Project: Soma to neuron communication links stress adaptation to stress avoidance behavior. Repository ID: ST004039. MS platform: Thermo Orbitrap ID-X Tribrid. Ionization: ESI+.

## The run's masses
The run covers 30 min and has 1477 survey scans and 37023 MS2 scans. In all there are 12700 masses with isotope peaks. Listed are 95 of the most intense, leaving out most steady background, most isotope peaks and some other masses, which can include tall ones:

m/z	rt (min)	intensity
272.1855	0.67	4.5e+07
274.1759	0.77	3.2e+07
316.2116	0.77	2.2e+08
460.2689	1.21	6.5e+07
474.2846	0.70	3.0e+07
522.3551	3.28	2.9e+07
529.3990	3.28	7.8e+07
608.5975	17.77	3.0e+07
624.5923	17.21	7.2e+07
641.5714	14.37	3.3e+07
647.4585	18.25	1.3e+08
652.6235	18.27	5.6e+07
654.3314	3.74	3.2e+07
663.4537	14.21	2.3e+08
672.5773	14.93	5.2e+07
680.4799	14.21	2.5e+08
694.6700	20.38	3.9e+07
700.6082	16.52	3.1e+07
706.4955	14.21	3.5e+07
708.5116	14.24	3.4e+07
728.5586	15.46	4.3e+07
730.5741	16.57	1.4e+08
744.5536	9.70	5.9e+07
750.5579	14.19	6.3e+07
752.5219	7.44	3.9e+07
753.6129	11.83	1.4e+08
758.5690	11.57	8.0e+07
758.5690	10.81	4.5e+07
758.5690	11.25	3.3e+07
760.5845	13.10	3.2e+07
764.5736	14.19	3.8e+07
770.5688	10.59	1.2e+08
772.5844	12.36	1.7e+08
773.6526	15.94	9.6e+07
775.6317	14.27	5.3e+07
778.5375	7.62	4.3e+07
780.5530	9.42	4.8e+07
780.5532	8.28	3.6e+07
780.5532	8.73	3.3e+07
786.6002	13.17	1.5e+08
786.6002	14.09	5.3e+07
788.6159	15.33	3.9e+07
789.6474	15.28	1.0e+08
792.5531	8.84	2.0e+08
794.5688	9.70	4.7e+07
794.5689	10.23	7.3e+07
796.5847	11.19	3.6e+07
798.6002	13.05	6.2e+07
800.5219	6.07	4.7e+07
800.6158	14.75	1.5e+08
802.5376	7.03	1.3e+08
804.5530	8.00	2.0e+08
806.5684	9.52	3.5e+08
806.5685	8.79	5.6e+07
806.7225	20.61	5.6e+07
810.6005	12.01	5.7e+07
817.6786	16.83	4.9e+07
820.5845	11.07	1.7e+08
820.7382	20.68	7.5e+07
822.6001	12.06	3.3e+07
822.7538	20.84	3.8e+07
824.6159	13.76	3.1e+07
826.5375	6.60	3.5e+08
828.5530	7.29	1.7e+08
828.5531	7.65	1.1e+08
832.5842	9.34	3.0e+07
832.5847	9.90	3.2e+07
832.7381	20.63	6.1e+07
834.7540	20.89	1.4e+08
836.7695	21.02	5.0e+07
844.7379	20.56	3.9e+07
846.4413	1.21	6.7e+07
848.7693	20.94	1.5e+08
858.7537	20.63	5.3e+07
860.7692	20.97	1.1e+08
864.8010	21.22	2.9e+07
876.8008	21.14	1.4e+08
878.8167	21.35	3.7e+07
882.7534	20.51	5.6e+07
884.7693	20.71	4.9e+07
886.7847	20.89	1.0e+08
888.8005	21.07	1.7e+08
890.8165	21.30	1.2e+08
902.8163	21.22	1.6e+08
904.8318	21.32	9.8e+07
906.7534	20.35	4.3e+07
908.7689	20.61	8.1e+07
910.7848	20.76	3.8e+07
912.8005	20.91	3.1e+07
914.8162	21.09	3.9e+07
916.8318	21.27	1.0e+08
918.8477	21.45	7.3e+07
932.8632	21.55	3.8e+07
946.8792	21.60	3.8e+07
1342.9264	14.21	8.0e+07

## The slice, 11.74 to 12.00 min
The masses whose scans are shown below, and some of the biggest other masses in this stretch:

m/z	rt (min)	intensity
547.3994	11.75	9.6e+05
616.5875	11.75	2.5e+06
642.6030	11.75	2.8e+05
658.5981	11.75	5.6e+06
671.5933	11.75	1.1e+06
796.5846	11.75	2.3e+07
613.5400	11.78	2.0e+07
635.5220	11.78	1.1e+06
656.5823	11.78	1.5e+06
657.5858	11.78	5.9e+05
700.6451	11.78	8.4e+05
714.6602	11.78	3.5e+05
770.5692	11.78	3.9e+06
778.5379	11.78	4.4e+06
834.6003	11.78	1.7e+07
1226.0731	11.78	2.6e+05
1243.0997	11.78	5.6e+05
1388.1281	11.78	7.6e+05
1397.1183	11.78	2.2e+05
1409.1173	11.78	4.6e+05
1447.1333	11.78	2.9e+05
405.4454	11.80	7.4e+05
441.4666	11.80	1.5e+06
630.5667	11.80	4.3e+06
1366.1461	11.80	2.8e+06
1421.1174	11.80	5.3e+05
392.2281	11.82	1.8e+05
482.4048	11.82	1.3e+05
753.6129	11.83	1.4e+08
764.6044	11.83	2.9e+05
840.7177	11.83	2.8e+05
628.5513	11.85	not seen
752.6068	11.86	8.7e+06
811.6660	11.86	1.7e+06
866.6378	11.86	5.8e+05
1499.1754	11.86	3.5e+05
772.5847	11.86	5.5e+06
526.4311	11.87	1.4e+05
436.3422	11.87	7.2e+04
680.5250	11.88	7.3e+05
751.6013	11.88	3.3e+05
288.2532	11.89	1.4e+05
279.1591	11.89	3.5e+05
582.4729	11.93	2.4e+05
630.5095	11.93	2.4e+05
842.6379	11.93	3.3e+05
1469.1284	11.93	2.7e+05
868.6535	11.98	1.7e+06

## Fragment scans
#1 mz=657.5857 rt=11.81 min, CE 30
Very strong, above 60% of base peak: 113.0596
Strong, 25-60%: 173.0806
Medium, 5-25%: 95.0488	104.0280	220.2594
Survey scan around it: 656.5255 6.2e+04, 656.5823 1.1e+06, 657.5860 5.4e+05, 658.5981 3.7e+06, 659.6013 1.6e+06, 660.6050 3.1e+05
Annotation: Tentative composition C39H78NO6+. The selected precursor is its M+1 isotope peak. Estimated probability 0.75.

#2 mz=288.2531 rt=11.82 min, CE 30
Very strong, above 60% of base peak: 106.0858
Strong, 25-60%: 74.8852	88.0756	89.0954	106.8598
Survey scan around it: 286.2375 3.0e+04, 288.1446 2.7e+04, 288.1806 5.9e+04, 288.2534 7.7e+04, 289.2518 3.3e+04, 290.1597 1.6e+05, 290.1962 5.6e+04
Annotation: Likely formula C16H33NO3 ([M+H]+, ion C16H34NO3+). Estimated probability 0.81. The spectrum may be mixed.
Structure candidates for C16H33NO3 [M+H]+, most likely first: Lauryl diethanolamide, CCCCCCCCCCCC(=O)N(CCO)CCO (0.32) | other (0.68)
Peak formulas, by exact mass: 106.0858 = C4H12NO2+ | 89.0954 = C5H13O+ | 88.0756 = C4H10NO+

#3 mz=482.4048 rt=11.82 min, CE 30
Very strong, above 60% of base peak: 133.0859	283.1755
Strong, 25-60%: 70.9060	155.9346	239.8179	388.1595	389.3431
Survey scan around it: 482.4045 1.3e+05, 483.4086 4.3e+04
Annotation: Composition C25H56NO7+; not identified further. This scan alone may not settle the call. Some main peaks are unassigned, so the spectrum may be mixed.

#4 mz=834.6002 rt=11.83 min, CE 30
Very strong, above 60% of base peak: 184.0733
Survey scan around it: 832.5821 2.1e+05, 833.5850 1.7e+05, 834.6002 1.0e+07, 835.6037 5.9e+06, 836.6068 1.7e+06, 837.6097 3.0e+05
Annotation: Likely formula C48H84NO8P ([M+H]+, ion C48H85NO8P+). Estimated probability 0.99. Class: Glycerophospholipids.
Peak formulas, by exact mass: 184.0733 = C5H15NO4P+

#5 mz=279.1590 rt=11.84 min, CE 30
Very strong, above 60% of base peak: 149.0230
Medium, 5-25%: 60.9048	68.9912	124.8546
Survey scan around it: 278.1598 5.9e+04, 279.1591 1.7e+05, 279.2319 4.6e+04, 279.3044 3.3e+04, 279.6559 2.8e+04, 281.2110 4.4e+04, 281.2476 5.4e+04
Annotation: Likely formula C16H22O4 ([M+H]+, ion C16H23O4+). Estimated probability 0.73. Class: Benzene and substituted derivatives.
Structure candidates for C16H22O4 [M+H]+, most likely first: Dibutyl phthalate, CCCCOC(=O)c1ccccc1C(=O)OCCCC (0.26) | Diisobutyl phthalate, CC(C)COC(=O)c1ccccc1C(=O)OCC(C)C (0.05) | Octyl hydrogen phthalate, CCCCCCCCOC(=O)c1ccccc1C(=O)O (0.04) | other (0.65)
Peak formulas, by exact mass: 149.0230 = C8H5O3+

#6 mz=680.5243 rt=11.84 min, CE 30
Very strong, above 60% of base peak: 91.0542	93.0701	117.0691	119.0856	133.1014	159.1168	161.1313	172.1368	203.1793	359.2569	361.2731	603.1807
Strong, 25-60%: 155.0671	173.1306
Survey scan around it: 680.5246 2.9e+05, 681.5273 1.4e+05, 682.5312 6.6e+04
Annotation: Likely formula C43H66O5 ([M+NH4]+, ion C43H70NO5+). Estimated probability 1.00. Class: Glycerolipids.
Peak formulas, by exact mass: 361.2731 = C23H37O3+ | 359.2569 = C23H35O3+ | 203.1793 = C15H23+ | 161.1313 = C12H17+ | 159.1168 = C12H15+ | 133.1014 = C10H13+ | 119.0856 = C9H11+ | 117.0691 = C9H9+ | 93.0701 = C7H9+ | 91.0542 = C7H7+

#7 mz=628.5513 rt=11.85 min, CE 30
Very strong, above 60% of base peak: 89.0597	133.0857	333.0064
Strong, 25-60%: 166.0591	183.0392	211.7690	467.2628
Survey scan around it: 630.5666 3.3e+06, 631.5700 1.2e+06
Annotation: Tentative composition C37H74NO6+. This scan alone may not settle the call. Some main peaks are unassigned, so the spectrum may be mixed.

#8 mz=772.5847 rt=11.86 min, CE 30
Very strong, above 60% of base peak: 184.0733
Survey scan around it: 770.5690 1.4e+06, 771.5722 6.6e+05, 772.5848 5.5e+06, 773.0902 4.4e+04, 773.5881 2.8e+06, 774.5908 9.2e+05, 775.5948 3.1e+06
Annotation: Likely formula C43H82NO8P ([M+H]+, ion C43H83NO8P+). Estimated probability 0.99. Class: Glycerophospholipids.
Peak formulas, by exact mass: 184.0733 = C5H15NO4P+

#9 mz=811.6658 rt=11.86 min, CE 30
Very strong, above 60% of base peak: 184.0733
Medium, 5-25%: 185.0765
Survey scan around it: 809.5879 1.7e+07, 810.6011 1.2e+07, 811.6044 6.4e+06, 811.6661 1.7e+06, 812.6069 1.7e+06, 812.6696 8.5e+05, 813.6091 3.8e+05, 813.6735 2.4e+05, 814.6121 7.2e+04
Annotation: Tentatively the lipid SM 42:3;O2 (C47H91N2O6P, [M+H]+). Estimated probability 0.58. The spectrum may be mixed.
Peak formulas, by exact mass: 184.0733 = C5H15NO4P+

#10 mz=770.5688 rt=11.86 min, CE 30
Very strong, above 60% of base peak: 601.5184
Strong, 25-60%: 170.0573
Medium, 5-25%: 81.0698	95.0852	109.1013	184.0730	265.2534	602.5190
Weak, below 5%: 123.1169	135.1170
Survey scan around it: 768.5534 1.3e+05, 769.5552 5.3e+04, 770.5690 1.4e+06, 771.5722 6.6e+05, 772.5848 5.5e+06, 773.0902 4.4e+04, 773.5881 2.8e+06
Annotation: [M+H]+ of PE 38:3, C43H80NO8P. Estimated probability 0.98.
Peak formulas, by exact mass: 601.5184 = C39H69O4+ | 184.0730 = C5H15NO4P+ | 170.0573 = C4H13NO4P+ | 135.1170 = C10H15+ | 123.1169 = C9H15+ | 109.1013 = C8H13+ | 95.0852 = C7H11+ | 81.0698 = C6H9+

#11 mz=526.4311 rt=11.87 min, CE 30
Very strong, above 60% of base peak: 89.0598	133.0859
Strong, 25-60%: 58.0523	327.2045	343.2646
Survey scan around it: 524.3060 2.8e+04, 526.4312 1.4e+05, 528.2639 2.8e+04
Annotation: Likely formula C27H56O8 ([M+NH4]+, ion C27H60NO8+). Estimated probability 0.71. Class: Organooxygen compounds.

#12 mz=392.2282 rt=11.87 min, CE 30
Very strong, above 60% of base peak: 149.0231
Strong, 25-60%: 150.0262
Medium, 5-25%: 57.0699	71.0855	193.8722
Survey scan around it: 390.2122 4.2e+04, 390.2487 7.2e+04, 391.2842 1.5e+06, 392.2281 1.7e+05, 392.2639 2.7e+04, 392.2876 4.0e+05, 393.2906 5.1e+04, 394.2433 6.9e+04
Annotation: Tentative composition C18H34NO8+. This spectrum alone may not be enough to confirm it. Estimated probability 0.56. The spectrum may be mixed.
Peak formulas, by exact mass: 149.0231 = C8H5O3+ | 71.0855 = C5H11+ | 57.0699 = C4H9+

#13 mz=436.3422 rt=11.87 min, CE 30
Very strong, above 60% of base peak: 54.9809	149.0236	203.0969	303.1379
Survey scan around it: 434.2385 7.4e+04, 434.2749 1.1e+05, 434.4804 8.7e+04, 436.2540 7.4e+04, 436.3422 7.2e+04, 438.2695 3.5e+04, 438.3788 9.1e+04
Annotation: Tentative composition C26H46NO4+. This scan alone may not settle the call. Some main peaks are unassigned, so the spectrum may be mixed. The spectrum may be mixed.

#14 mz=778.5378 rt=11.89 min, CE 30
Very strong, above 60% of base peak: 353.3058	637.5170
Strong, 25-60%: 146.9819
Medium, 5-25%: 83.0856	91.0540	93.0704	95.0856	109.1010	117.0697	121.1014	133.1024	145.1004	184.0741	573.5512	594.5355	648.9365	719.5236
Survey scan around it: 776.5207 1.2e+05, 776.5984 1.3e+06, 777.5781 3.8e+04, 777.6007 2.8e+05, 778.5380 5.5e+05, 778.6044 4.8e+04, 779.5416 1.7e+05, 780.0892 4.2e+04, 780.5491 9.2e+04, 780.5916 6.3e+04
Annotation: Composition C44H77NO8P+; not identified further. Estimated probability 1.00. Class: Glycerophospholipids.
Peak formulas, by exact mass: 637.5170 = C42H69O4+ | 145.1004 = C11H13+ | 121.1014 = C9H13+ | 117.0697 = C9H9+ | 109.1010 = C8H13+ | 95.0856 = C7H11+ | 93.0704 = C7H9+ | 91.0540 = C7H7+ | 83.0856 = C6H11+

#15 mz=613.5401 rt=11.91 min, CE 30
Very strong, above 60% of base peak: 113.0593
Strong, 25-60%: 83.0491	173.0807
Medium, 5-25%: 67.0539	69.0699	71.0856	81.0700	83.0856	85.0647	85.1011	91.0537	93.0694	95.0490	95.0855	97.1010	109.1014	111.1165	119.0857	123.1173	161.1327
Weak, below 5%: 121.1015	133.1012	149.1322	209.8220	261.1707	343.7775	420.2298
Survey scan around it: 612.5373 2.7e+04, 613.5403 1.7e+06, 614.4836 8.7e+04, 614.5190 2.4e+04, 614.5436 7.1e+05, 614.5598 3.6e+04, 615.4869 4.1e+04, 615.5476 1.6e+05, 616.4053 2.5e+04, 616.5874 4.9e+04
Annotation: Likely formula C37H72O6 ([M+H]+, ion C37H73O6+). Estimated probability 0.80.
Structure candidates for C37H72O6 [M+H]+, most likely first: CC(=O)OC1CC(O)C(OC(C)CCCCCCCCCCCCCCCCCCCCCCCCCC(C)O)OC1C (in silico) (0.10) | other (0.90)
Peak formulas, by exact mass: 173.0807 = C8H13O4+ | 161.1327 = C12H17+ | 149.1322 = C11H17+ | 133.1012 = C10H13+ | 123.1173 = C9H15+ | 121.1015 = C9H13+ | 119.0857 = C9H11+ | 113.0593 = C6H9O2+ | 111.1165 = C8H15+ | 109.1014 = C8H13+ | 97.1010 = C7H13+ | 95.0855 = C7H11+ | 95.0490 = C6H7O+ | 93.0694 = C7H9+ | 91.0537 = C7H7+ | 85.1011 = C6H13+ | 85.0647 = C5H9O+ | 83.0856 = C6H11+ | 83.0491 = C5H7O+ | 81.0700 = C6H9+ | 71.0856 = C5H11+ | 69.0699 = C5H9+ | 67.0539 = C5H7+

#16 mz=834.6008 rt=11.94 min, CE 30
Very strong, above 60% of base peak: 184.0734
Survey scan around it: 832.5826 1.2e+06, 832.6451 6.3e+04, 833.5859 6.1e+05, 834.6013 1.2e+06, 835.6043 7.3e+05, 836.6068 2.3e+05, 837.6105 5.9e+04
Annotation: [M+H]+ of PC 40:6, C48H84NO8P. Estimated probability 0.97.
Peak formulas, by exact mass: 184.0734 = C5H15NO4P+

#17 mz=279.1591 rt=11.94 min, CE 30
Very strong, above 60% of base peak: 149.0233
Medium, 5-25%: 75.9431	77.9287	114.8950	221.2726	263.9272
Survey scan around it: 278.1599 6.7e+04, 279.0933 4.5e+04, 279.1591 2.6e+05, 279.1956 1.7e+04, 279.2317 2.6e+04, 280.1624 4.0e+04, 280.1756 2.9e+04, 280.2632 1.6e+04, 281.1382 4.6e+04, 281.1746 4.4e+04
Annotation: Composition C16H23O4+; not identified further. Estimated probability 0.95. Class: Benzene and substituted derivatives.
Structure candidates for C16H22O4 [M+H]+, most likely first: Dibutyl phthalate, CCCCOC(=O)c1ccccc1C(=O)OCCCC (0.14) | Diisobutyl phthalate, CC(C)COC(=O)c1ccccc1C(=O)OCC(C)C (0.05) | Octyl hydrogen phthalate, CCCCCCCCOC(=O)c1ccccc1C(=O)O (0.04) | other (0.77)
Peak formulas, by exact mass: 149.0233 = C8H5O3+

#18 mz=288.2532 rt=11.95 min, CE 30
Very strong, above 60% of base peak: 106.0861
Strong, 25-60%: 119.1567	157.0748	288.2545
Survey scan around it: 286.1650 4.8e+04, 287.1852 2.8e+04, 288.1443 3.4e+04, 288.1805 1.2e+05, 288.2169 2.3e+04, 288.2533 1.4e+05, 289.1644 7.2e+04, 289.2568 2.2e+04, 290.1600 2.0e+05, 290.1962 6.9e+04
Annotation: Composition C16H34NO3+; not identified further. Estimated probability 1.00.
Structure candidates for C16H33NO3 [M+H]+, most likely first: Lauryl diethanolamide, CCCCCCCCCCCC(=O)N(CCO)CCO (0.26) | other (0.74)
Peak formulas, by exact mass: 288.2545 = C16H34NO3+ (precursor) | 106.0861 = C4H12NO2+

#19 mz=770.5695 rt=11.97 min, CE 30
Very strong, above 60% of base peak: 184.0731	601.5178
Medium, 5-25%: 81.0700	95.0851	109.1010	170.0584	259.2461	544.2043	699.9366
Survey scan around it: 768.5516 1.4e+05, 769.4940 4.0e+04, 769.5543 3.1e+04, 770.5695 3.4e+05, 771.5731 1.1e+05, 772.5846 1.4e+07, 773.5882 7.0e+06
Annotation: Composition C43H81NO8P+; not identified further. Estimated probability 1.00. Class: Glycerophospholipids.
Peak formulas, by exact mass: 601.5178 = C39H69O4+ | 184.0731 = C5H15NO4P+ | 109.1010 = C8H13+ | 95.0851 = C7H11+ | 81.0700 = C6H9+

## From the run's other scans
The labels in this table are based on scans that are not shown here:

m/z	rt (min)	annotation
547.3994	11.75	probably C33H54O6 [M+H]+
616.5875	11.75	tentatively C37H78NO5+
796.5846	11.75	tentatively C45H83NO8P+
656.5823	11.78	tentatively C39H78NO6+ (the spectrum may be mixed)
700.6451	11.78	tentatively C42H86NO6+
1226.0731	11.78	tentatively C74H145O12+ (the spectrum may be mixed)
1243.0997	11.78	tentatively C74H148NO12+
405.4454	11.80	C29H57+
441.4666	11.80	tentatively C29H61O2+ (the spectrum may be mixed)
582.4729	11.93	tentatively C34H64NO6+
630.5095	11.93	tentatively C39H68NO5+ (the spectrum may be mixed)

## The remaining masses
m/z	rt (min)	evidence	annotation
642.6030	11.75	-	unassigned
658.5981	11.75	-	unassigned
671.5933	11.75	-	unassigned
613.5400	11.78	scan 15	probably C37H72O6 [M+H]+
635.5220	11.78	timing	probably [M+Na]+ of the molecule that gives 613.5400 (C37H72O6)
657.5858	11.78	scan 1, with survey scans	probably an isotope peak of 656.5823
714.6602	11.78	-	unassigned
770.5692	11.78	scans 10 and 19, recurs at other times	PE 38:3, C43H80NO8P [M+H]+ (perhaps background, or a peak's tail)
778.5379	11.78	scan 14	C44H77NO8P+
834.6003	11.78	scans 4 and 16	PC 40:6, C48H84NO8P [M+H]+
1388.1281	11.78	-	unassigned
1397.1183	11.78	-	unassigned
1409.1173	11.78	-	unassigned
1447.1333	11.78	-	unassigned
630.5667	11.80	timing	probably [M+NH4]+ of the molecule that gives 613.5400 (C37H72O6)
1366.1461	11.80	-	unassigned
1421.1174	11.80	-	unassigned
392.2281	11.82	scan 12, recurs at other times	tentatively C18H34NO8+ (the spectrum may be mixed) (perhaps background, or a peak's tail)
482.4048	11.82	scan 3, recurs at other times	probably C25H56NO7+ (the spectrum may be mixed) (perhaps background, or a peak's tail)
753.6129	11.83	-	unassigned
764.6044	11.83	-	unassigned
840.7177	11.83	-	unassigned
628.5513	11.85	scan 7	tentatively C37H74NO6+ (the spectrum may be mixed) (not in the survey scan, so doubtful)
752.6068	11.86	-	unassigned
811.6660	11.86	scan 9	tentatively SM 42:3;O2, C47H91N2O6P [M+H]+ (the spectrum may be mixed)
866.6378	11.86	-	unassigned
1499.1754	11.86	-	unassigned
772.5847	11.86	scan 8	probably C43H82NO8P [M+H]+
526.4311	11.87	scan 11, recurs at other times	probably C27H56O8 [M+NH4]+ (perhaps background, or a peak's tail)
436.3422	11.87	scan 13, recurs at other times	tentatively C26H46NO4+ (the spectrum may be mixed) (perhaps background, or a peak's tail)
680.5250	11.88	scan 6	probably C43H66O5 [M+NH4]+
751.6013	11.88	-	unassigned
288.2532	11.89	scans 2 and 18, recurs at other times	probably C16H33NO3 [M+H]+ (the spectrum may be mixed) (perhaps background, or a peak's tail)
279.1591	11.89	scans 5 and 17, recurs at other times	probably C16H22O4 [M+H]+ (perhaps background, or a peak's tail)
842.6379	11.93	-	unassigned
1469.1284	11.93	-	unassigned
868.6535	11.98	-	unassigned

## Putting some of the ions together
- At 11.78 min, 3 masses probably come from one molecule, C37H72O6: 613.5400 [M+H]+, 635.5220 [M+Na]+ and 630.5667 [M+NH4]+.